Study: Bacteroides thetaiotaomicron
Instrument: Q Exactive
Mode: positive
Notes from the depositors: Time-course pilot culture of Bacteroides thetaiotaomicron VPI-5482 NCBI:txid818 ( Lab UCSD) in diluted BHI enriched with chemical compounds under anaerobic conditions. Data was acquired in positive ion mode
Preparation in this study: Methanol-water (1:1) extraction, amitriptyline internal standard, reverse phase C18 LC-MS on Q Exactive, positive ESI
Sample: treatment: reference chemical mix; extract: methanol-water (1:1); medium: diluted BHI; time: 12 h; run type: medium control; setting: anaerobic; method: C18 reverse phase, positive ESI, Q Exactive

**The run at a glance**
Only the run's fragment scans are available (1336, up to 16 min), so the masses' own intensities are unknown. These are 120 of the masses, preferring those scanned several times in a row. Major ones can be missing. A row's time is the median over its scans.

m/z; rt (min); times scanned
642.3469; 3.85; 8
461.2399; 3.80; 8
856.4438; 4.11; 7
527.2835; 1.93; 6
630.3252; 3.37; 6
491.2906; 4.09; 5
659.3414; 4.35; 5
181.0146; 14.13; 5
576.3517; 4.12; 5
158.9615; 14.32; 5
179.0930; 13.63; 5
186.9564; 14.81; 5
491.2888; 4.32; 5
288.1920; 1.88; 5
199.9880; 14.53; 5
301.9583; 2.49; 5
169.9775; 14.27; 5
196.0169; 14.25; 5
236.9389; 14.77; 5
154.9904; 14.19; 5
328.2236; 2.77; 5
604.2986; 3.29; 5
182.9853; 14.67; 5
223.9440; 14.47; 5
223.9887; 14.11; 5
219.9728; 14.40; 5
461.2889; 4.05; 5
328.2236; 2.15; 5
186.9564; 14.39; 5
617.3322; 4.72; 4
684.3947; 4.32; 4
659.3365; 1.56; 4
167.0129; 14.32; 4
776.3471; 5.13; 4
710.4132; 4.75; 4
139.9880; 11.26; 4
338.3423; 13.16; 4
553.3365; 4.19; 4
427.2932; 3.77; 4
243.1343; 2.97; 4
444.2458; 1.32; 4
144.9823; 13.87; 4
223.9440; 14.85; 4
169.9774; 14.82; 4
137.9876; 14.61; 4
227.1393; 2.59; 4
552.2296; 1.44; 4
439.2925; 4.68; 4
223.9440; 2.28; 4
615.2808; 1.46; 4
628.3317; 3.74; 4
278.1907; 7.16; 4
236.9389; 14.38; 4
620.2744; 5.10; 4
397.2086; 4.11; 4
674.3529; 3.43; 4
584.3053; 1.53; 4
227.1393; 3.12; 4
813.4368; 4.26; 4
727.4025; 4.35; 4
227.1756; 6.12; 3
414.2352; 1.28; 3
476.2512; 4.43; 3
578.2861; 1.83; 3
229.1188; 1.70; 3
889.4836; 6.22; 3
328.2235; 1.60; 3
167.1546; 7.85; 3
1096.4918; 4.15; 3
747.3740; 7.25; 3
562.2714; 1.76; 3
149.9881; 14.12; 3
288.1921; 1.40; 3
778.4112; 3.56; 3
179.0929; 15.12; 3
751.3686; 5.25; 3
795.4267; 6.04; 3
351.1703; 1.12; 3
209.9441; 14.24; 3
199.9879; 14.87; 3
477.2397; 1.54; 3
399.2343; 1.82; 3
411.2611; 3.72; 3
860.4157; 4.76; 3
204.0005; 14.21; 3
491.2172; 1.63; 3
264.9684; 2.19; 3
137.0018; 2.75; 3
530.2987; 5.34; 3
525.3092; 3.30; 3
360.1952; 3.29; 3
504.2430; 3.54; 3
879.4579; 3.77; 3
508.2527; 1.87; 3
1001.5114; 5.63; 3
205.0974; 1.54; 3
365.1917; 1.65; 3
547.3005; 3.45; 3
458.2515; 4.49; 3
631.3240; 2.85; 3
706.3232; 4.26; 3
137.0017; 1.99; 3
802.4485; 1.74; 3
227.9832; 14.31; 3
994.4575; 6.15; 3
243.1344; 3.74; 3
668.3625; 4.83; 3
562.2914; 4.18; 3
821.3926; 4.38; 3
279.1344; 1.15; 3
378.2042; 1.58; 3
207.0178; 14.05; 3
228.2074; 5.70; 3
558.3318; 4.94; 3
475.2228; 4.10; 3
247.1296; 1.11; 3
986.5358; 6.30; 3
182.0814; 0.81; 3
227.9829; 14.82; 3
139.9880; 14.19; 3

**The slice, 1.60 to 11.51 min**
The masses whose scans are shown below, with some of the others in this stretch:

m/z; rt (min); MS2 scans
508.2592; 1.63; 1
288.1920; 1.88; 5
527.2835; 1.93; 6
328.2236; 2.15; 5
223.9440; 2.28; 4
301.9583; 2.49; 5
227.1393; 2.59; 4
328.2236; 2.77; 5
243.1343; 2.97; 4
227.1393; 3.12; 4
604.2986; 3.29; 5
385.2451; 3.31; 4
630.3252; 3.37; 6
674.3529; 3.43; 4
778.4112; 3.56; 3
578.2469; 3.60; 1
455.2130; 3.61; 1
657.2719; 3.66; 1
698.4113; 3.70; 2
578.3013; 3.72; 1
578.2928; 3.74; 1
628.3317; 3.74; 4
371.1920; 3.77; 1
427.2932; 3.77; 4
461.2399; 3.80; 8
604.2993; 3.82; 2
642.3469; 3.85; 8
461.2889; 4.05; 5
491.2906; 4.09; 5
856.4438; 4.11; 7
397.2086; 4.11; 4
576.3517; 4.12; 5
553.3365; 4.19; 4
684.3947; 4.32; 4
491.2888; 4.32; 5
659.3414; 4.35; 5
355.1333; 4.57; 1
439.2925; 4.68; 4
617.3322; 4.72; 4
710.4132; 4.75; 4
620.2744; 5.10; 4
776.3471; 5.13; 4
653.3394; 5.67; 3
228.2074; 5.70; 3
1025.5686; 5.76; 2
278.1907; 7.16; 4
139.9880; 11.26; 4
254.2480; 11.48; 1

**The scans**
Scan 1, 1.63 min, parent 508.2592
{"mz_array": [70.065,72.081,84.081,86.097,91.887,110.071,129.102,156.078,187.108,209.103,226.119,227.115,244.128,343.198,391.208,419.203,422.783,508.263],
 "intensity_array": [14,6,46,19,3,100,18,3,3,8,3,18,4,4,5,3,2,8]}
Low-mass fragments fit 129.102 C6H13N2O+, 110.071 C5H8N3+, 86.097 C5H12N+, 84.081 C5H10N+, 72.081 C4H10N+, 70.065 C4H8N+.

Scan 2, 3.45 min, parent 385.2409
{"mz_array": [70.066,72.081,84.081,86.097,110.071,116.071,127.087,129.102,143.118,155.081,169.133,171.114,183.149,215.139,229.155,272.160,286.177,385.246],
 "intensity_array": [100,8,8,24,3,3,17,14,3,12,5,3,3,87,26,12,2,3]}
Low-mass fragments fit 155.081 C7H11N2O2+, 129.102 C6H13N2O+, 127.087 C6H11N2O+, 86.097 C5H12N+, 84.081 C5H10N+, 72.081 C4H10N+, 70.066 C4H8N+.

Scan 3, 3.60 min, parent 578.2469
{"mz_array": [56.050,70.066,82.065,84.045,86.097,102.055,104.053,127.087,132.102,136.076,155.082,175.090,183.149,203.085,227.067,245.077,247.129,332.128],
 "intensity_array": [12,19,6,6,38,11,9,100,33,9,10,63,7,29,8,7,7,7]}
Likely formula C23H39N5O10S ([M+H]+, ion C23H40N5O10S+). This scan alone may not settle the call. Confidence 0.83.
Annotated peaks:
- 332.128 C13H22N3O5S+
- 247.129 C10H19N2O5+
- 245.077 C9H13N2O6+
- 227.067 C9H11N2O5+
- 183.149 C10H19N2O+
- 175.090 C7H15N2OS+
- 155.082 C7H11N2O2+
- 136.076 C8H10NO+
- 132.102 C6H14NO2+
- 127.087 C6H11N2O+
- 104.053 C4H10NS+
- 102.055 C4H8NO2+
- 86.097 C5H12N+
- 84.045 C4H6NO+
- 82.065 C5H8N+
- 70.066 C4H8N+
- 56.050 C3H6N+

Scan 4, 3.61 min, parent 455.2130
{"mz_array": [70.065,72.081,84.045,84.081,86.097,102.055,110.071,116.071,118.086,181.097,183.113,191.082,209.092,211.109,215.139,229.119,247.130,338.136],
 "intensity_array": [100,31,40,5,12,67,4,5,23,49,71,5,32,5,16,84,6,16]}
Likely formula C20H30N4O8 ([M+H]+, ion C20H31N4O8+). Confidence 0.87.
Annotated peaks:
- 338.136 C15H20N3O6+
- 247.130 C10H19N2O5+
- 229.119 C10H17N2O4+
- 215.139 C10H19N2O3+
- 211.109 C10H15N2O3+
- 209.092 C10H13N2O3+
- 191.082 C10H11N2O2+
- 183.113 C9H15N2O2+
- 181.097 C9H13N2O2+
- 118.086 C5H12NO2+
- 116.071 C5H10NO2+
- 102.055 C4H8NO2+
- 86.097 C5H12N+
- 84.081 C5H10N+
- 84.045 C4H6NO+
- 72.081 C4H10N+
- 70.065 C4H8N+
Ranked candidates for C20H32N4O9 [M+H-H2O]+:
- CC(C)C(NC(=O)C(CCC(=O)O)NC(=O)C1CCCN1C(=O)C(N)CCC(=O)O)C(=O)O (in silico) 10%
- other 90%

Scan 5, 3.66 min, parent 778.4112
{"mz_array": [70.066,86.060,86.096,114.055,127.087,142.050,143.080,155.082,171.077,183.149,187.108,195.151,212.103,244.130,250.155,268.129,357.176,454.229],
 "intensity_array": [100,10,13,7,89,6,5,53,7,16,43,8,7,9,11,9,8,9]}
Likely formula C35H55N9O11 ([M+H]+, ion C35H56N9O11+). Confidence 0.88.
Annotated peaks:
- 268.129 C12H18N3O4+
- 250.155 C13H20N3O2+
- 212.103 C9H14N3O3+
- 187.108 C8H15N2O3+
- 183.149 C10H19N2O+
- 171.077 C7H11N2O3+
- 155.082 C7H11N2O2+
- 142.050 C6H8NO3+
- 127.087 C6H11N2O+
- 114.055 C5H8NO2+
- 86.096 C5H12N+
- 86.060 C4H8NO+
- 70.066 C4H8N+
Ranked candidates for C35H55N9O11 [M+H]+:
- CC(C)CC(NC(=O)C1CCCN1C(=O)CN)C(=O)NCC(=O)N1CCCC1C(=O)N1CC(O)CC1C(=O)NCC(=O)N1CCCC1C(=O)NC(C)C(=O)O (in silico) 11%
- other 89%

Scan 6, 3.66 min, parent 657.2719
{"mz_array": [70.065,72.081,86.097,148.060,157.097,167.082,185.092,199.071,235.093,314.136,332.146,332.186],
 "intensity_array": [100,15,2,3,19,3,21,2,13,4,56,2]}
Tentative composition C27H41N6O13+. Confidence 0.52.
Annotated peaks:
- 332.146 C13H22N3O7+
- 314.136 C13H20N3O6+
- 235.093 C8H15N2O6+
- 185.092 C8H13N2O3+
- 157.097 C7H13N2O2+
- 72.081 C4H10N+
- 70.065 C4H8N+

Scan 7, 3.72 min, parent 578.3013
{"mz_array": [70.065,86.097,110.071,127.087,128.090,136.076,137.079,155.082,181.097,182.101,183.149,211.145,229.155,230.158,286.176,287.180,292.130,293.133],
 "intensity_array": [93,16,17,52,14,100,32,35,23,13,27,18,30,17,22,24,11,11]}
Tentative composition C27H41N6O8+. What was isolated is the M+1 isotope of that ion. Confidence 0.64.

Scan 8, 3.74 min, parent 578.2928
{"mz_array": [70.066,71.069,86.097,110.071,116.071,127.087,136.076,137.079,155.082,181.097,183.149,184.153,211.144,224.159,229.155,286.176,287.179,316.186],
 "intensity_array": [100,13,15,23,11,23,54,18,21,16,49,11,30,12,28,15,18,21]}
Formula candidates: C25H44N3O12+ 0.57. The first would be C25H43N3O12 as [M+H]+. If C25H44N3O12+: fragments: 316.186 C14H26N3O5+, 287.179 C22H23+, 286.176 C13H24N3O4+, 229.155 C11H21N2O3+, 211.144 C11H19N2O2+, 183.149 C10H19N2O+, 181.097 C9H13N2O2+, 155.082 C7H11N2O2+, 136.076 C8H10NO+, 127.087 C6H11N2O+, 116.071 C5H10NO2+, 110.071 C5H8N3+, 86.097 C5H12N+, 70.066 C4H8N+.

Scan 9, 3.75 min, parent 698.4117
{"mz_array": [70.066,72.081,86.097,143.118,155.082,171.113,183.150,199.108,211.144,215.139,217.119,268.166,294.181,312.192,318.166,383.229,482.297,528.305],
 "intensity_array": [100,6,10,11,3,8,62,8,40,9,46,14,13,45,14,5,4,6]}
Likely formula C32H55N7O10 ([M+H]+, ion C32H56N7O10+). Confidence 0.84.
Annotated peaks:
- 312.192 C15H26N3O4+
- 294.181 C15H24N3O3+
- 268.166 C13H22N3O3+
- 217.119 C9H17N2O4+
- 215.139 C10H19N2O3+
- 211.144 C11H19N2O2+
- 199.108 C9H15N2O3+
- 183.150 C10H19N2O+
- 171.113 C8H15N2O2+
- 143.118 C7H15N2O+
- 86.097 C5H12N+
- 72.081 C4H10N+
- 70.066 C4H8N+

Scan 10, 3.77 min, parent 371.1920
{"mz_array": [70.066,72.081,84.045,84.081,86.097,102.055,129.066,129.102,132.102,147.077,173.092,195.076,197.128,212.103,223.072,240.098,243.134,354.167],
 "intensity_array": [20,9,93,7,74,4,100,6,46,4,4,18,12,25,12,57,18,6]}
Likely formula C16H26N4O6 ([M+H]+, ion C16H27N4O6+). Confidence 0.82.
Annotated peaks:
- 354.167 C16H24N3O6+
- 243.134 C11H19N2O4+
- 240.098 C10H14N3O4+
- 223.072 C10H11N2O4+
- 212.103 C9H14N3O3+
- 197.128 C10H17N2O2+
- 195.076 C9H11N2O3+
- 173.092 C7H13N2O3+
- 132.102 C6H14NO2+
- 129.102 C6H13N2O+
- 129.066 C5H9N2O2+
- 102.055 C4H8NO2+
- 86.097 C5H12N+
- 84.081 C5H10N+
- 84.045 C4H6NO+
- 72.081 C4H10N+
- 70.066 C4H8N+
Ranked candidates for C16H26N4O6 [M+H]+:
- CC(C)CC(NC(=O)C(CCC(N)=O)NC(=O)C1CCC(=O)N1)C(=O)O (in silico) 9%
- CCC(C)C(NC(=O)C(CCC(N)=O)NC(=O)C1CCC(=O)N1)C(=O)O (in silico) 3%
- other 88%

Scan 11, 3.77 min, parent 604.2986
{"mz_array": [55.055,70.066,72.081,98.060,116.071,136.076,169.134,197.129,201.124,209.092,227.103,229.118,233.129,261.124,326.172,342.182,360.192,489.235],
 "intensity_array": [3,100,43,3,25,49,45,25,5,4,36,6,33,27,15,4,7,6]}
[M+H]+ of C29H41N5O9; probably beta-casochemotide-1, CC(C)C(NC(=O)C1CCCN1C(=O)C(N)Cc1ccc(O)cc1)C(=O)NC(CCC(=O)O)C(=O)N1CCCC1C(=O)O or a near isomer. Confidence 0.77.
Annotated peaks:
- 489.235 C24H33N4O7+
- 360.192 C19H26N3O4+
- 326.172 C15H24N3O5+
- 261.124 C14H17N2O3+
- 233.129 C13H17N2O2+
- 229.118 C10H17N2O4+
- 227.103 C10H15N2O4+
- 201.124 C9H17N2O3+
- 197.129 C10H17N2O2+
- 169.134 C9H17N2O+
- 136.076 C8H10NO+
- 116.071 C5H10NO2+
- 72.081 C4H10N+
- 70.066 C4H8N+

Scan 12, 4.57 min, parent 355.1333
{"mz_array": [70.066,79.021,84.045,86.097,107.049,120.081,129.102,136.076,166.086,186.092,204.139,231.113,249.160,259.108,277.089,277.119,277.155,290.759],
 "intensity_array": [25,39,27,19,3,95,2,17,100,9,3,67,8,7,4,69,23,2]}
Formula candidates: C16H23N2O5S+ 0.17. Low-mass fragments fit 136.076 C8H10NO+, 120.081 C8H10N+, 86.097 C5H12N+, 84.045 C4H6NO+, 70.066 C4H8N+.

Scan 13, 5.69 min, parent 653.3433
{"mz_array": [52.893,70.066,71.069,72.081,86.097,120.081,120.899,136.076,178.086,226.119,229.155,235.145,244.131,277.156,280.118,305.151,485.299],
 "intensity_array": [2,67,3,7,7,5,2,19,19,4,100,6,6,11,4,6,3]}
Composition C31H49N4O11+; not identified further. This scan alone may not settle the call. Confidence 0.96.
Annotated peaks:
- 305.151 C16H21N2O4+
- 280.118 C14H18NO5+
- 235.145 C13H19N2O2+
- 229.155 C11H21N2O3+
- 226.119 C10H16N3O3+
- 178.086 C10H12NO2+
- 136.076 C8H10NO+
- 120.081 C8H10N+
- 86.097 C5H12N+
- 72.081 C4H10N+
- 70.066 C4H8N+

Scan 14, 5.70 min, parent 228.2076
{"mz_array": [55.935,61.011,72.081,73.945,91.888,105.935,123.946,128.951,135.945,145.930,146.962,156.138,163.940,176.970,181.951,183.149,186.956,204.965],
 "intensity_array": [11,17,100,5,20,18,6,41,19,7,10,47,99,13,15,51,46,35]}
Tentative composition C12H26N3O+. This scan alone may not settle the call. Much of the strong signal is not assigned to this ion.

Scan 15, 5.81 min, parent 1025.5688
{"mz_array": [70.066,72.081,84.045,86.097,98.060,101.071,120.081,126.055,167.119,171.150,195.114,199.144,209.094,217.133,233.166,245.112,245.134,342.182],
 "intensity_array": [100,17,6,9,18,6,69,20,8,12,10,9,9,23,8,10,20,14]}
Tentative composition C50H77N10O13+. Confidence 0.75.
Annotated peaks:
- 342.182 C19H24N3O3+
- 217.133 C13H17N2O+
- 199.144 C10H19N2O2+
- 195.114 C10H15N2O2+
- 171.150 C9H19N2O+
- 167.119 C9H15N2O+
- 126.055 C6H8NO2+
- 120.081 C8H10N+
- 101.071 C4H9N2O+
- 98.060 C5H8NO+
- 86.097 C5H12N+
- 84.045 C4H6NO+
- 72.081 C4H10N+
- 70.066 C4H8N+

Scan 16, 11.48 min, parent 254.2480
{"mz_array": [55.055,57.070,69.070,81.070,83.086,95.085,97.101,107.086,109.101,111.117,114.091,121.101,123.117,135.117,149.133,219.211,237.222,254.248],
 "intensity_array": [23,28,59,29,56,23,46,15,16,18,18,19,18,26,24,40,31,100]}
Likely formula C16H31NO ([M+H]+, ion C16H32NO+). Confidence 0.75.
Annotated peaks:
- 254.248 precursor
- 237.222 C16H29O+
- 219.211 C16H27+
- 135.117 C10H15+
- 123.117 C9H15+
- 121.101 C9H13+
- 114.091 C6H12NO+
- 111.117 C8H15+
- 109.101 C8H13+
- 107.086 C8H11+
- 97.101 C7H13+
- 95.085 C7H11+
- 83.086 C6H11+
- 81.070 C6H9+
- 69.070 C5H9+
- 57.070 C4H9+
- 55.055 C4H7+

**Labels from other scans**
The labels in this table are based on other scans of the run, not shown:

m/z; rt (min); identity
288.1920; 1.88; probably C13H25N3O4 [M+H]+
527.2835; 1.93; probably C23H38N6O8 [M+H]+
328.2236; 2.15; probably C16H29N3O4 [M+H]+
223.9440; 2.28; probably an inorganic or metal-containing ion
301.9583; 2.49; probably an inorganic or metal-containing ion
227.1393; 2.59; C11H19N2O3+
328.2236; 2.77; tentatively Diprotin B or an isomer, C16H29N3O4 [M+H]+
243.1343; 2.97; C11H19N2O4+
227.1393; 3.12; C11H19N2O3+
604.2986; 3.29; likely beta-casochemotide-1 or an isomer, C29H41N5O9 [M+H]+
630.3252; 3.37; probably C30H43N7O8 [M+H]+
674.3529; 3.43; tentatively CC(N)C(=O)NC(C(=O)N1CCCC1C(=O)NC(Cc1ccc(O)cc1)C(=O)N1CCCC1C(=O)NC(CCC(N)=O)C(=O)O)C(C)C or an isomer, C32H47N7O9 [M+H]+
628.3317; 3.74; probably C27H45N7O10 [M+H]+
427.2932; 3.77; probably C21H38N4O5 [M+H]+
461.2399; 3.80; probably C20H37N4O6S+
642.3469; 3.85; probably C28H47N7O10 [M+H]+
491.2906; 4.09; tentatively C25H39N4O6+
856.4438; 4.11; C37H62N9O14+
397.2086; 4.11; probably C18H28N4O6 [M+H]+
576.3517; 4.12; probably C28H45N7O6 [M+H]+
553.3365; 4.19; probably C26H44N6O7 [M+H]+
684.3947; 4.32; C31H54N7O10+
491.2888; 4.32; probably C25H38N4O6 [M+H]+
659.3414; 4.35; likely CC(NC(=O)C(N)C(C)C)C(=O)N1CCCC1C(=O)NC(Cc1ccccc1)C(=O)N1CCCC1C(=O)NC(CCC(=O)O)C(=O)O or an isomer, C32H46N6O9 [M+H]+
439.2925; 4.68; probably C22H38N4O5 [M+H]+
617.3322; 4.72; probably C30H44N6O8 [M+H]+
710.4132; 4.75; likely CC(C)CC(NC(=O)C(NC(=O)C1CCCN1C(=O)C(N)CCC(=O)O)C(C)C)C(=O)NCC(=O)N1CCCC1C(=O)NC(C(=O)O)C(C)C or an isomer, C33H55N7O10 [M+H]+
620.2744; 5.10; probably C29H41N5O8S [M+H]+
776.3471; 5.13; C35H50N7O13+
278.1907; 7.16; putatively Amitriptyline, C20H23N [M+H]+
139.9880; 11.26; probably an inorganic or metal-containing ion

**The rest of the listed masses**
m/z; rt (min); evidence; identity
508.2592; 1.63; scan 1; no label
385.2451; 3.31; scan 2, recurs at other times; no label (perhaps background, or a peak's tail)
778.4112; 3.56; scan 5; probably C35H55N9O11 [M+H]+
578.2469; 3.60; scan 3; probably C23H39N5O10S [M+H]+
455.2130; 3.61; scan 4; probably C20H30N4O8 [M+H]+
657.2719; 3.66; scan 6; tentatively C27H41N6O13+
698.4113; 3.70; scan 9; probably C32H55N7O10 [M+H]+
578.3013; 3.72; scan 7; perhaps an isotope peak of C27H41N6O8+
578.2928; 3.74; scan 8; no label
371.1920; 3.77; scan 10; probably C16H26N4O6 [M+H]+
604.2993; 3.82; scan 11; likely beta-casochemotide-1 or an isomer, C29H41N5O9 [M+H]+
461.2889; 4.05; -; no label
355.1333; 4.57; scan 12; no label
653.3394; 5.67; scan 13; probably C31H49N4O11+
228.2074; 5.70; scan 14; tentatively C12H26N3O+ (the spectrum may be mixed)
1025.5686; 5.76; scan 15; tentatively C50H77N10O13+
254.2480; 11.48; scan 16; probably C16H31NO [M+H]+